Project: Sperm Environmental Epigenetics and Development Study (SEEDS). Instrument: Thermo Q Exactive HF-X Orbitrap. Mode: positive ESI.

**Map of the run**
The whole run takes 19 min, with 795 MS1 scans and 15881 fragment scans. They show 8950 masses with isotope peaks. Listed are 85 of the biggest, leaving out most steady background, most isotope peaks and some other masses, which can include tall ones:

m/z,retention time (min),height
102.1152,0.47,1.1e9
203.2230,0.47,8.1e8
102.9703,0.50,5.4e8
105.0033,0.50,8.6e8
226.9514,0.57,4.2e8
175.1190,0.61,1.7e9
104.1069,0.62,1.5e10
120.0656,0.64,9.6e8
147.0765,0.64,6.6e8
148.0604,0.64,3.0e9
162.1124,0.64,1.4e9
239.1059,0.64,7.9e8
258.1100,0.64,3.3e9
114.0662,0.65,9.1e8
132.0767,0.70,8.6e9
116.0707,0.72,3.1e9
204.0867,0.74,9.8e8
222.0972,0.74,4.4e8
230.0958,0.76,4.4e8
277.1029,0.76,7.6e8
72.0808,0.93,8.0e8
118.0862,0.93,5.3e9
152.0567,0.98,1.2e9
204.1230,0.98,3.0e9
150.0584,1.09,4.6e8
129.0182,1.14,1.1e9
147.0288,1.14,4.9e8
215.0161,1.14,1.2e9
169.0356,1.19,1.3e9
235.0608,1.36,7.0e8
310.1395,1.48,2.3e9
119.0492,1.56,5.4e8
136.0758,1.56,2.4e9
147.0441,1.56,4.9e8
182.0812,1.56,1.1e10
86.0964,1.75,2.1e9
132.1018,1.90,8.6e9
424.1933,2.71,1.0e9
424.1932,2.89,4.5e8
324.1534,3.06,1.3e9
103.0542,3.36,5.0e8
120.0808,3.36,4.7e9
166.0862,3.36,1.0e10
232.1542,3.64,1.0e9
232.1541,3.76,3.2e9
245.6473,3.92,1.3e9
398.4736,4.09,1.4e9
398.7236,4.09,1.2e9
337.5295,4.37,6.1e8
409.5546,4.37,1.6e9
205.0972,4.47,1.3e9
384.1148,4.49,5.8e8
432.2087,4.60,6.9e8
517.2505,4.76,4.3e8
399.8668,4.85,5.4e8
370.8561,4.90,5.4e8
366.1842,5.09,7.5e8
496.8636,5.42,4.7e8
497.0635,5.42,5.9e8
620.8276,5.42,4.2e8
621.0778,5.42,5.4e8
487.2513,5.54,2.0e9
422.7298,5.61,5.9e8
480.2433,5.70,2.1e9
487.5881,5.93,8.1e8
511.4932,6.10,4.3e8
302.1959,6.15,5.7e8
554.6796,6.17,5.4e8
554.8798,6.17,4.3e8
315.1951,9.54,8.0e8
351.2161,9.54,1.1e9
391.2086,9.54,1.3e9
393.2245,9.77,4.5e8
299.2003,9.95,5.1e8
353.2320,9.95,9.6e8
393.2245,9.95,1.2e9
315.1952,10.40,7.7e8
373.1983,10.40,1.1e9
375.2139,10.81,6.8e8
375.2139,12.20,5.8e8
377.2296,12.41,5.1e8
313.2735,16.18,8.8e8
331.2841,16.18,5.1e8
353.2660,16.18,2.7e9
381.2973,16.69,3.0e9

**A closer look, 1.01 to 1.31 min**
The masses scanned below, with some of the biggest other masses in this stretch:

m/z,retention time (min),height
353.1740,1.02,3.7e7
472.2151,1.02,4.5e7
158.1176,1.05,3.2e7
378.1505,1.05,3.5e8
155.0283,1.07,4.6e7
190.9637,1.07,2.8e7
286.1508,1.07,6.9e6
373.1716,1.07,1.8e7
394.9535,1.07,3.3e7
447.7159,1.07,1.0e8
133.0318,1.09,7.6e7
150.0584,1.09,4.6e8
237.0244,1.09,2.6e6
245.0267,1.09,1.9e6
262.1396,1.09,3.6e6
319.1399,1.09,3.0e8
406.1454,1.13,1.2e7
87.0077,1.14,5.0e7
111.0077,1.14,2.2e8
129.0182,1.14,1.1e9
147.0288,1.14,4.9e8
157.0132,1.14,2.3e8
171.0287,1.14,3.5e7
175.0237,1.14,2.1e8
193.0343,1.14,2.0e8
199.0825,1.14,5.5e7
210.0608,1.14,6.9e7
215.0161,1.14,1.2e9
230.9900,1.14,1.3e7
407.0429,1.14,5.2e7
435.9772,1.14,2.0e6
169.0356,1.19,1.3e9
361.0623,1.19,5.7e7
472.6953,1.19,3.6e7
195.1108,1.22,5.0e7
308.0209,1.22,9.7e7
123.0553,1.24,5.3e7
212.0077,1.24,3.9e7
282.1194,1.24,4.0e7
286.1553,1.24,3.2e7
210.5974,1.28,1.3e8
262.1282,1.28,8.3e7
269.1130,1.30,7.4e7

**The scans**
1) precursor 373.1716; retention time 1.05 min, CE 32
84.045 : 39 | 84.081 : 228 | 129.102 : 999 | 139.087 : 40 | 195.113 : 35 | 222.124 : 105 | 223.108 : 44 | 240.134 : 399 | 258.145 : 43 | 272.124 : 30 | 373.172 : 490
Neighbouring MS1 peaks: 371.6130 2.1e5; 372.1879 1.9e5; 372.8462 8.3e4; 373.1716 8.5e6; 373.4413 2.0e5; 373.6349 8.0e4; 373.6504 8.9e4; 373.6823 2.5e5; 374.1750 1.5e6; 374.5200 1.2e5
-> Composition C15H25N4O7+; not identified further.
Peak formulas, by exact mass: 84.081 C5H10N+; 129.102 C6H13N2O+; 139.087 C7H11N2O+; 222.124 C11H16N3O2+; 223.108 C11H15N2O3+; 240.134 C11H18N3O3+; 258.145 C11H20N3O4+; 373.172 C15H25N4O7+ precursor
Chance of each structure: Glu-Lys-Asp, NCCCCC(NC(=O)C(N)CCC(=O)O)C(=O)NC(CC(=O)O)C(=O)O as [M+H-H2O]+, p=18%; NCCCCC(NC(=O)C1CCC(=O)N1)C(=O)NC(CC(=O)O)C(=O)O as [M+H]+ (in silico), p=5%; none of these, p=77%

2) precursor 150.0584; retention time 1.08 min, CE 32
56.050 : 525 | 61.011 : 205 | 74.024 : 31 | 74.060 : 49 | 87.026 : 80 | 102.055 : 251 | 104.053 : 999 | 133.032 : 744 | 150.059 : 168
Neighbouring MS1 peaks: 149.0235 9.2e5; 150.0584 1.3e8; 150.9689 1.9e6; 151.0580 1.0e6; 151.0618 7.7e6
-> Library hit: Methionine; C5H11NO2S; [M+H]+; CSCCC(N)C(=O)O.
Peak formulas, by exact mass: 56.050 C3H6N+ (loss of C2H6O2S); 61.011 C2H5S+ (loss of C3H7NO2); 74.024 C2H4NO2+ (loss of C3H8S); 74.060 C3H8NO+ (loss of C2H4OS); 87.026 C4H7S+ (loss of CH5NO2); 102.055 C4H8NO2+ (loss of CH4S); 104.053 C4H10NS+ (loss of CH2O2); 133.032 C5H9O2S+ (loss of NH3); 150.059 C5H12NO2S+ precursor

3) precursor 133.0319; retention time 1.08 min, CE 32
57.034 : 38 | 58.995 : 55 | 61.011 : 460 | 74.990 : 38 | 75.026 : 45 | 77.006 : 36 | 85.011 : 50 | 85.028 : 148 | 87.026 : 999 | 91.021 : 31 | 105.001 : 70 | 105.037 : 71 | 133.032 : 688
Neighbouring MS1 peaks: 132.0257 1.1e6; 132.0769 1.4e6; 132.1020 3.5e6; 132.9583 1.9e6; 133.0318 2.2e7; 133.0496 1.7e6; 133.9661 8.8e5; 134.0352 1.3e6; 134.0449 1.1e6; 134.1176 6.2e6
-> Comes out with scan 2, and the two masses fit one molecule, C5H11NO2S, as [M+H]+ there and [M+H-NH3]+ here. So this ion is probably C5H9O2S+.
Peak formulas, by exact mass: 58.995 C2H3S+ (loss of C3H6O2); 61.011 C2H5S+ (loss of C3H4O2); 75.026 C3H7S+ (loss of C2H2O2); 85.011 C4H5S+ (loss of CH4O2); 85.028 C4H5O2+ (loss of CH4S); 87.026 C4H7S+ (loss of CH2O2); 105.001 C3H5O2S+ (loss of C2H4); 105.037 C4H9OS+ (loss of CO); 133.032 C5H9O2S+ precursor

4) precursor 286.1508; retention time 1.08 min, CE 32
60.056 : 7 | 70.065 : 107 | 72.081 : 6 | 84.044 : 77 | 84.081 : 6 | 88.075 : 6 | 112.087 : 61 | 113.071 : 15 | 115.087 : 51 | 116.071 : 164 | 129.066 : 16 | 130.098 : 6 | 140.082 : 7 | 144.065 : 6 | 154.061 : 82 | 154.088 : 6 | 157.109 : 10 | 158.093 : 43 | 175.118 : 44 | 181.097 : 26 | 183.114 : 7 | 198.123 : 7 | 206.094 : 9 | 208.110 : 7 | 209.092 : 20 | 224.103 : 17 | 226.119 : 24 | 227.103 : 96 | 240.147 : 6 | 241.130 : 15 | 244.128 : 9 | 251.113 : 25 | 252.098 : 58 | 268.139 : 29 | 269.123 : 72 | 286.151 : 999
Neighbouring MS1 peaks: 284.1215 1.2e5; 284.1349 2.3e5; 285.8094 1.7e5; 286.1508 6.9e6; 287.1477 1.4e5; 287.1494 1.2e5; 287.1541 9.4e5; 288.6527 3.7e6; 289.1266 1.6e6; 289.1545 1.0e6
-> Composition C11H20N5O4+; not identified further. Class: Carboxylic acids and derivatives.
Peak formulas, by exact mass: 70.065 C4H8N+; 84.044 C4H6NO+; 112.087 C5H10N3+; 113.071 C5H9N2O+; 115.087 C5H11N2O+; 116.071 C5H10NO2+; 129.066 C5H9N2O2+; 140.082 C6H10N3O+; 154.061 C6H8N3O2+; 157.109 C6H13N4O+; 158.093 C6H12N3O2+; 175.118 C6H15N4O2+; 181.097 C9H13N2O2+; 183.114 C9H15N2O2+; 198.123 C9H16N3O2+ (loss of C2H4N2O2); 209.092 C10H13N2O3+ (loss of CH7N3O); 224.103 C10H14N3O3+ (loss of CH6N2O); 226.119 C10H16N3O3+ (loss of CH4N2O); 227.103 C10H15N2O4+ (loss of CH5N3); 241.130 C10H17N4O3+ (loss of CH3NO); 251.113 C11H15N4O3+ (loss of H2O + NH3); 286.151 C11H20N5O4+ precursor

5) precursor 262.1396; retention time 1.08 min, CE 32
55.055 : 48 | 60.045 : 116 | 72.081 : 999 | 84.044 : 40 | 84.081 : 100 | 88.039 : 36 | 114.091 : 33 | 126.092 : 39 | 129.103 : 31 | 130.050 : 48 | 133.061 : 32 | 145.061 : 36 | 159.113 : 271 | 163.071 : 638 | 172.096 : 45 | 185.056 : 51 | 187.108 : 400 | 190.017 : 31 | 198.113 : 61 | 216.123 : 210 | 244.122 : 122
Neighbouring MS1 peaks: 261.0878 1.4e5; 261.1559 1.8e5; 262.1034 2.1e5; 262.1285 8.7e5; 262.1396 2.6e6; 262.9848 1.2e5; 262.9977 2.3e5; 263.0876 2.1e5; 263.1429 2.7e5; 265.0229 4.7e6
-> C10H20N3O5+; most likely C10H19N3O5 as [M+H]+. No structure assigned.
Peak formulas, by exact mass: 55.055 C4H7+; 60.045 C2H6NO+; 72.081 C4H10N+; 84.081 C5H10N+; 130.050 C5H8NO3+; 159.113 C7H15N2O2+; 163.071 C5H11N2O4+ (loss of C5H9NO); 172.096 C8H14NO3+ (loss of C2H6N2O2); 185.056 C7H9N2O4+; 187.108 C8H15N2O3+ (loss of C2H5NO2)
Chance of each structure for C10H19N3O5 [M+H]+: Val-Ser-Gly, CC(C)C(N)C(=O)NC(CO)C(=O)NCC(=O)O, p=30%; none of these, p=70%

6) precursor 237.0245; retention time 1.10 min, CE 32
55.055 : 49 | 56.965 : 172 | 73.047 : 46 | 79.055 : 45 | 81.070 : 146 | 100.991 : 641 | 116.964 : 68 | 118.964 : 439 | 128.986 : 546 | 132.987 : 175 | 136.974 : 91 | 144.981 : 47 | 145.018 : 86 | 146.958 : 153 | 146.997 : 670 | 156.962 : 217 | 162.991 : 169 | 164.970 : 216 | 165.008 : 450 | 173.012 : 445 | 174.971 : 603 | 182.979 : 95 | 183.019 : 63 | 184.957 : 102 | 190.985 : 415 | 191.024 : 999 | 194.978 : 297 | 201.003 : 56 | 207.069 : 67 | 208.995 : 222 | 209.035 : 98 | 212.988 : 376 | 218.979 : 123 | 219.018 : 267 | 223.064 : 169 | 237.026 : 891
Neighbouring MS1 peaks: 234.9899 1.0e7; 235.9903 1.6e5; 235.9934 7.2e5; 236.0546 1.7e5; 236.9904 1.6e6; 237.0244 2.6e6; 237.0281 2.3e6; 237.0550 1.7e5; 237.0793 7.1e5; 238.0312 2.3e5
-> Likely metal adduct ion. The spectrum may be mixed.

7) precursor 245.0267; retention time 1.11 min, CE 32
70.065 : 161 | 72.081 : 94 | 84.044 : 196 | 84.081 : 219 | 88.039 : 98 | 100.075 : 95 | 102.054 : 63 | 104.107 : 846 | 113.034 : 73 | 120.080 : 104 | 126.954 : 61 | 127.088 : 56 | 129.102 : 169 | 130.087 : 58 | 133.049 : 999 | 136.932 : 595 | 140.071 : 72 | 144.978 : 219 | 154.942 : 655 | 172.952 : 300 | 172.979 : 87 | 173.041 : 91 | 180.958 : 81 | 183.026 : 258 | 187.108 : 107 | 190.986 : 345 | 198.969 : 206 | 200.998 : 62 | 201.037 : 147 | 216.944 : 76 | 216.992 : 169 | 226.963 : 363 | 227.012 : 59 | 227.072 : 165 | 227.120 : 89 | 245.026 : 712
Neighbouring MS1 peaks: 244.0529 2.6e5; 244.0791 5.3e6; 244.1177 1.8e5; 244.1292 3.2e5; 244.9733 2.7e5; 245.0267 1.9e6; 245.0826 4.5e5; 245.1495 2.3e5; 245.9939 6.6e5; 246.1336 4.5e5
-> Losses from the precursor: CO2 to 201.037. By mass alone: 113.034 C4H5N2O2+. No confident formula. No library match.

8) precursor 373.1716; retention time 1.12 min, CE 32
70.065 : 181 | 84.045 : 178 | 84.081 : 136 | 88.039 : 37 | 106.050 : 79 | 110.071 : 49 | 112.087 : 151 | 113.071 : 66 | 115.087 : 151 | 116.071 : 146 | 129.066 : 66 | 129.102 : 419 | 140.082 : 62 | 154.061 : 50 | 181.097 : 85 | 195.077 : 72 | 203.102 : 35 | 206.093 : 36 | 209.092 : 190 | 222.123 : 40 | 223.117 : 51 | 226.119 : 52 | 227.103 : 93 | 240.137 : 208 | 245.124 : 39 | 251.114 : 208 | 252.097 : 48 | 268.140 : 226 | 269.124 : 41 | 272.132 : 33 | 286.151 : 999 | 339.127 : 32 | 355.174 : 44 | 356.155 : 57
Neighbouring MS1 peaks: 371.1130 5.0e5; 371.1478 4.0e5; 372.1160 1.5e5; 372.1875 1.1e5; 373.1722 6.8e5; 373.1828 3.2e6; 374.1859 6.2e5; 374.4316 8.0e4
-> Composition C15H25N4O7+; not identified further. A better scan would help confirm this. The spectrum may be mixed.
Peak formulas, by exact mass: 70.065 C4H8N+; 84.045 C4H6NO+; 84.081 C5H10N+; 106.050 C3H8NO3+; 110.071 C5H8N3+; 112.087 C5H10N3+; 113.071 C5H9N2O+; 115.087 C5H11N2O+; 116.071 C5H10NO2+; 129.066 C5H9N2O2+; 129.102 C6H13N2O+; 140.082 C6H10N3O+; 154.061 C6H8N3O2+; 181.097 C9H13N2O2+; 195.077 C9H11N2O3+; 209.092 C10H13N2O3+; 226.119 C10H16N3O3+; 227.103 C10H15N2O4+; 240.137 C14H16N4+•; 251.114 C11H15N4O3+; 268.140 C10H22NO7+; 269.124 C11H17N4O4+
Chance of each structure: Glu-Lys-Asp, NCCCCC(NC(=O)C(N)CCC(=O)O)C(=O)NC(CC(=O)O)C(=O)O as [M+H-H2O]+, p=17%; NCCCCC(NC(=O)C1CCC(=O)N1)C(=O)NC(CC(=O)O)C(=O)O as [M+H]+ (in silico), p=4%; none of these, p=79%

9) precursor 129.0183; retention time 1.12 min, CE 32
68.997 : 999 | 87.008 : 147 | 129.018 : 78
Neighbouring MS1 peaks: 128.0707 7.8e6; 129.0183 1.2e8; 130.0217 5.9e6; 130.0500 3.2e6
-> Composition C5H5O4+; not identified further. Possibly formed in the source.
Peak formulas, by exact mass: 68.997 C3HO2+ (loss of C2H4O2); 87.008 C3H3O3+ (loss of C2H2O); 129.018 C5H5O4+ precursor

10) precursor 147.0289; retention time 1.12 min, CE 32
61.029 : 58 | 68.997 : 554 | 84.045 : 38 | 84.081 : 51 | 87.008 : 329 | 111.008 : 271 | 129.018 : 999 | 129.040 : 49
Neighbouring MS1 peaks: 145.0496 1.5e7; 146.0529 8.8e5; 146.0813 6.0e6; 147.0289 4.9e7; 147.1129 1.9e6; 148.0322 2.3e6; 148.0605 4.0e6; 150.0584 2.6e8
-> Composition C5H7O5+; not identified further. Possibly formed in the source.
Peak formulas, by exact mass: 61.029 C2H5O2+ (loss of C3H2O3); 68.997 C3HO2+ (loss of C2H6O3); 87.008 C3H3O3+ (loss of C2H4O2); 111.008 C5H3O3+ (loss of 2 H2O); 129.018 C5H5O4+ (loss of H2O)

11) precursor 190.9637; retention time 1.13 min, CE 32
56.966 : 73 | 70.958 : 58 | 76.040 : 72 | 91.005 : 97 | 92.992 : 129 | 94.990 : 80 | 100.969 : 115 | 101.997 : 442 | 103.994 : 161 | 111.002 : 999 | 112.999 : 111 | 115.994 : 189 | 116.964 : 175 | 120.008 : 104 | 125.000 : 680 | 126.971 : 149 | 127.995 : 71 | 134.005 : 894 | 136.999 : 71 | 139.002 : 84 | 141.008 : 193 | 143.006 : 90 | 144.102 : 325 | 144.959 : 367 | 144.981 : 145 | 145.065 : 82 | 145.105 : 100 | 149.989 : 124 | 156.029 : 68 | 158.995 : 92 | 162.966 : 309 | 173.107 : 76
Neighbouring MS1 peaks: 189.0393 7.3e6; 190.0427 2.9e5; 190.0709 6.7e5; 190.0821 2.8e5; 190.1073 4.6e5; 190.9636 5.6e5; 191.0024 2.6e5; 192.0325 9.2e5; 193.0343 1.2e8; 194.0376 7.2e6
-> Likely inorganic or metal-containing ion. A better scan would help confirm this.

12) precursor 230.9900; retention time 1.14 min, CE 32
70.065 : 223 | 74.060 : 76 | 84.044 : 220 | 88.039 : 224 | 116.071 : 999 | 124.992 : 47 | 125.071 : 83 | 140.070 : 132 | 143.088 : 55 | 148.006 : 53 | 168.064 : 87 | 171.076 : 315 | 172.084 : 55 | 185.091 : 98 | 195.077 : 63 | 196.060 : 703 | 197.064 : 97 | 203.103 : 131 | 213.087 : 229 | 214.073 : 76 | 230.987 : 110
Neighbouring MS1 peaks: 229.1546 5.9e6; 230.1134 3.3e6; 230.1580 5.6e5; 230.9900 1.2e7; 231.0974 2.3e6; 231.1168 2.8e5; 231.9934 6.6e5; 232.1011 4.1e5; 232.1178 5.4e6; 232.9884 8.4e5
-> No confident formula. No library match.

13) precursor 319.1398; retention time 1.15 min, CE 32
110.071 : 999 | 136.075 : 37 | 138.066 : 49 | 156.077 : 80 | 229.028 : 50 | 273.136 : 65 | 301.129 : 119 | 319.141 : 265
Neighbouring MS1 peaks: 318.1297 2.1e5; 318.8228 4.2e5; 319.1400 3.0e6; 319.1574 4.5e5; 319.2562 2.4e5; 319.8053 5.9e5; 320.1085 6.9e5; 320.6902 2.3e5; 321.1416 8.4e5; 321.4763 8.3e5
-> [M+H]+ of C15H18N4O4; a weak lead is histidyltyrosine, NC(Cc1cnc[nH]1)C(=O)NC(Cc1ccc(O)cc1)C(=O)O or something close to it. Class: Carboxylic acids and derivatives.
Peak formulas, by exact mass: 110.071 C5H8N3+; 138.066 C6H8N3O+; 156.077 C6H10N3O2+; 301.129 C15H17N4O3+ (loss of H2O); 319.141 C15H19N4O4+ precursor
Chance of each structure for C15H18N4O4 [M+H]+: histidyltyrosine, NC(Cc1cnc[nH]1)C(=O)NC(Cc1ccc(O)cc1)C(=O)O, p=35%; none of these, p=65%

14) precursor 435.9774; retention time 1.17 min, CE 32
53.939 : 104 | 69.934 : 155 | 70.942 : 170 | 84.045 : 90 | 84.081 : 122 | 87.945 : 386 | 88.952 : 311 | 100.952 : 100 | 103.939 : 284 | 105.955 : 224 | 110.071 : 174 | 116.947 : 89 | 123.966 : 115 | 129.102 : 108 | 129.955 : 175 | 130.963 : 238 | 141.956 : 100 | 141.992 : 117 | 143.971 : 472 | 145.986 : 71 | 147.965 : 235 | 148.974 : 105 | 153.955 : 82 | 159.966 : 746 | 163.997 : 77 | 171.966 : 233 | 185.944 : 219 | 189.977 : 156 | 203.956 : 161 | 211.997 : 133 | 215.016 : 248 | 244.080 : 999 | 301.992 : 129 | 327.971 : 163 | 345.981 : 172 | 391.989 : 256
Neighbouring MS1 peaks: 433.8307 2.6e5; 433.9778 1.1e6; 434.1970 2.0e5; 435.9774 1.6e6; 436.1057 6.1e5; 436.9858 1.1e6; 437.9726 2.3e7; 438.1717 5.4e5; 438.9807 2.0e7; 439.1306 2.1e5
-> Likely inorganic or metal-containing ion.

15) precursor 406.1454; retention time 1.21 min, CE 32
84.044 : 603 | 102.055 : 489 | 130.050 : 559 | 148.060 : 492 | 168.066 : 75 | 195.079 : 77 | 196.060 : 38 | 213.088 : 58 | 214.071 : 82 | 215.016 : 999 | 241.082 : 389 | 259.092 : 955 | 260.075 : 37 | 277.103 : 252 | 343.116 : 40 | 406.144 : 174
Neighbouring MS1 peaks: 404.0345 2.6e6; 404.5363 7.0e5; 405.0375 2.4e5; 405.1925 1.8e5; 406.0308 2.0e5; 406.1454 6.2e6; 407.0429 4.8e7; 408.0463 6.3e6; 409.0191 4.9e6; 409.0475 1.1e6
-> Composition C15H24N3O10+; not identified further.
Peak formulas, by exact mass: 84.044 C4H6NO+; 102.055 C4H8NO2+; 130.050 C5H8NO3+; 148.060 C5H10NO4+; 168.066 C8H10NO3+; 213.088 C9H13N2O4+; 214.071 C9H12NO5+; 241.082 C10H13N2O5+; 259.092 C10H15N2O6+; 277.103 C10H17N2O7+; 406.144 C15H24N3O10+ precursor

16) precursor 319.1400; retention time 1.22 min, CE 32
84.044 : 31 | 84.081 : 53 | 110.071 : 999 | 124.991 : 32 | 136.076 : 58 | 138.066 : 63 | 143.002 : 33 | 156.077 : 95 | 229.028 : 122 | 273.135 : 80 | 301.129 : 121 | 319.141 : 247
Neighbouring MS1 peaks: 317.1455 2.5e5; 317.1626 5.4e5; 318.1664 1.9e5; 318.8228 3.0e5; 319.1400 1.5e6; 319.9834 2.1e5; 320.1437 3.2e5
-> [M+H]+ of C15H18N4O4; a weak lead is histidyltyrosine, NC(Cc1cnc[nH]1)C(=O)NC(Cc1ccc(O)cc1)C(=O)O or something close to it. Class: Carboxylic acids and derivatives.
Peak formulas, by exact mass: 84.081 C5H10N+; 110.071 C5H8N3+; 136.076 C8H10NO+; 138.066 C6H8N3O+; 156.077 C6H10N3O2+; 273.135 C14H17N4O2+ (loss of CH2O2); 301.129 C15H17N4O3+ (loss of H2O); 319.141 C15H19N4O4+ precursor
Chance of each structure for C15H18N4O4 [M+H]+: histidyltyrosine, NC(Cc1cnc[nH]1)C(=O)NC(Cc1ccc(O)cc1)C(=O)O, p=35%; none of these, p=65%

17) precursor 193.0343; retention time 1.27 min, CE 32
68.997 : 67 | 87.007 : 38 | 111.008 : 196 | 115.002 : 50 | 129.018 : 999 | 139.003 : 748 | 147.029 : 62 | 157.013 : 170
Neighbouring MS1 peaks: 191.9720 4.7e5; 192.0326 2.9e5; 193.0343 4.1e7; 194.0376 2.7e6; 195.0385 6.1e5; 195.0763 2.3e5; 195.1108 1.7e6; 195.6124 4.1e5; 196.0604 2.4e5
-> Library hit: Citric acid; C6H8O7; [M+H]+; O=C(O)CC(O)(CC(=O)O)C(=O)O. (Organic acids and derivatives / Carboxylic acids and derivatives).
Peak formulas, by exact mass: 68.997 C3HO2+; 87.007 C3H3O3+; 111.008 C5H3O3+; 115.002 C4H3O4+ (loss of C2H6O3); 129.018 C5H5O4+ (loss of CH2O2 + H2O); 147.029 C5H7O5+ (loss of CH2O2); 157.013 C6H5O5+ (loss of 2 H2O)

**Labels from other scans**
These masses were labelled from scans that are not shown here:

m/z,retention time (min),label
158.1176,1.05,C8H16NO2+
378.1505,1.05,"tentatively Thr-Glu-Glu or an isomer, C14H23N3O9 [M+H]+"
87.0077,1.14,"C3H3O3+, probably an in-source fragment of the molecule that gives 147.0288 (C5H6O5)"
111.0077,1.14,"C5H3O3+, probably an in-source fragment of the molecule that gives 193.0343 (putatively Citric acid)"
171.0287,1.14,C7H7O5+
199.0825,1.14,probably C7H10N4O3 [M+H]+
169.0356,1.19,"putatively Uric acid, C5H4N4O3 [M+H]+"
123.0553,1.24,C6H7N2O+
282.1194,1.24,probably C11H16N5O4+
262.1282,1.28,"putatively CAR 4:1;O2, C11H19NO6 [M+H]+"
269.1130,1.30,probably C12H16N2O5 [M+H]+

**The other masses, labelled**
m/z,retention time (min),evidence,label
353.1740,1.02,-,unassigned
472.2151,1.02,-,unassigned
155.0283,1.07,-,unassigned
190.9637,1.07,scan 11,probably an inorganic or metal-containing ion
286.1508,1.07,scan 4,C11H20N5O4+
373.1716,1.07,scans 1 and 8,C15H25N4O7+
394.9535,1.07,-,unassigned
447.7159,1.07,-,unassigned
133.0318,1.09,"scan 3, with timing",probably [M+H-NH3]+ of the molecule that gives 150.0584 (putatively Methionine)
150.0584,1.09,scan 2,"putatively Methionine, C5H11NO2S [M+H]+"
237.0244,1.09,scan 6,probably a metal adduct ion
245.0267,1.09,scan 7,unassigned
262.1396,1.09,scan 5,probably C10H19N3O5 [M+H]+
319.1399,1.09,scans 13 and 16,"tentatively histidyltyrosine or an isomer, C15H18N4O4 [M+H]+"
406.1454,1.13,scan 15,C15H24N3O10+
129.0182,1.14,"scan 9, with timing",probably [M+H-H2O]+ of the molecule that gives 147.0288 (C5H6O5)
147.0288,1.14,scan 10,"C5H7O5+, which with 129.0182 and 87.0077 fits [M+H]+ of C5H6O5"
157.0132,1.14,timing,probably [M+H-2H2O]+ of the molecule that gives 193.0343 (putatively Citric acid)
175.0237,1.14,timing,probably [M+H-H2O]+ of the molecule that gives 193.0343 (putatively Citric acid)
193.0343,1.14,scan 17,"putatively Citric acid, C6H8O7 [M+H]+"
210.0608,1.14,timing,probably [M+NH4]+ of the molecule that gives 193.0343 (putatively Citric acid)
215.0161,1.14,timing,probably [M+Na]+ of the molecule that gives 193.0343 (putatively Citric acid)
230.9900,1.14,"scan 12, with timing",probably [M+K]+ of the molecule that gives 193.0343 (putatively Citric acid)
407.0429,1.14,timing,probably [2M+Na]+ of the molecule that gives 193.0343 (putatively Citric acid)
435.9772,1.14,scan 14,probably an inorganic or metal-containing ion
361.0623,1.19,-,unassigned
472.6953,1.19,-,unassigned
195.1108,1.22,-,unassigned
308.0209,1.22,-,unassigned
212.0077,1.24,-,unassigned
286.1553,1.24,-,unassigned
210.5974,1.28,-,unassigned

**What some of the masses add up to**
- At 1.09 min, 2 masses probably come from one molecule, putatively Methionine (C5H11NO2S): 150.0584 [M+H]+ and 133.0318 [M+H-NH3]+.
- At 1.14 min, 8 masses probably come from one molecule, putatively Citric acid (C6H8O7): 193.0343 [M+H]+, 215.0161 [M+Na]+, 210.0608 [M+NH4]+, 230.9900 [M+K]+, 175.0237 [M+H-H2O]+, 157.0132 [M+H-2H2O]+, 407.0429 [2M+Na]+ and 111.0077 fragment.
- At 1.14 min, 3 masses probably come from one molecule, C5H6O5: 147.0288 [M+H]+, 129.0182 [M+H-H2O]+ and 87.0077 fragment.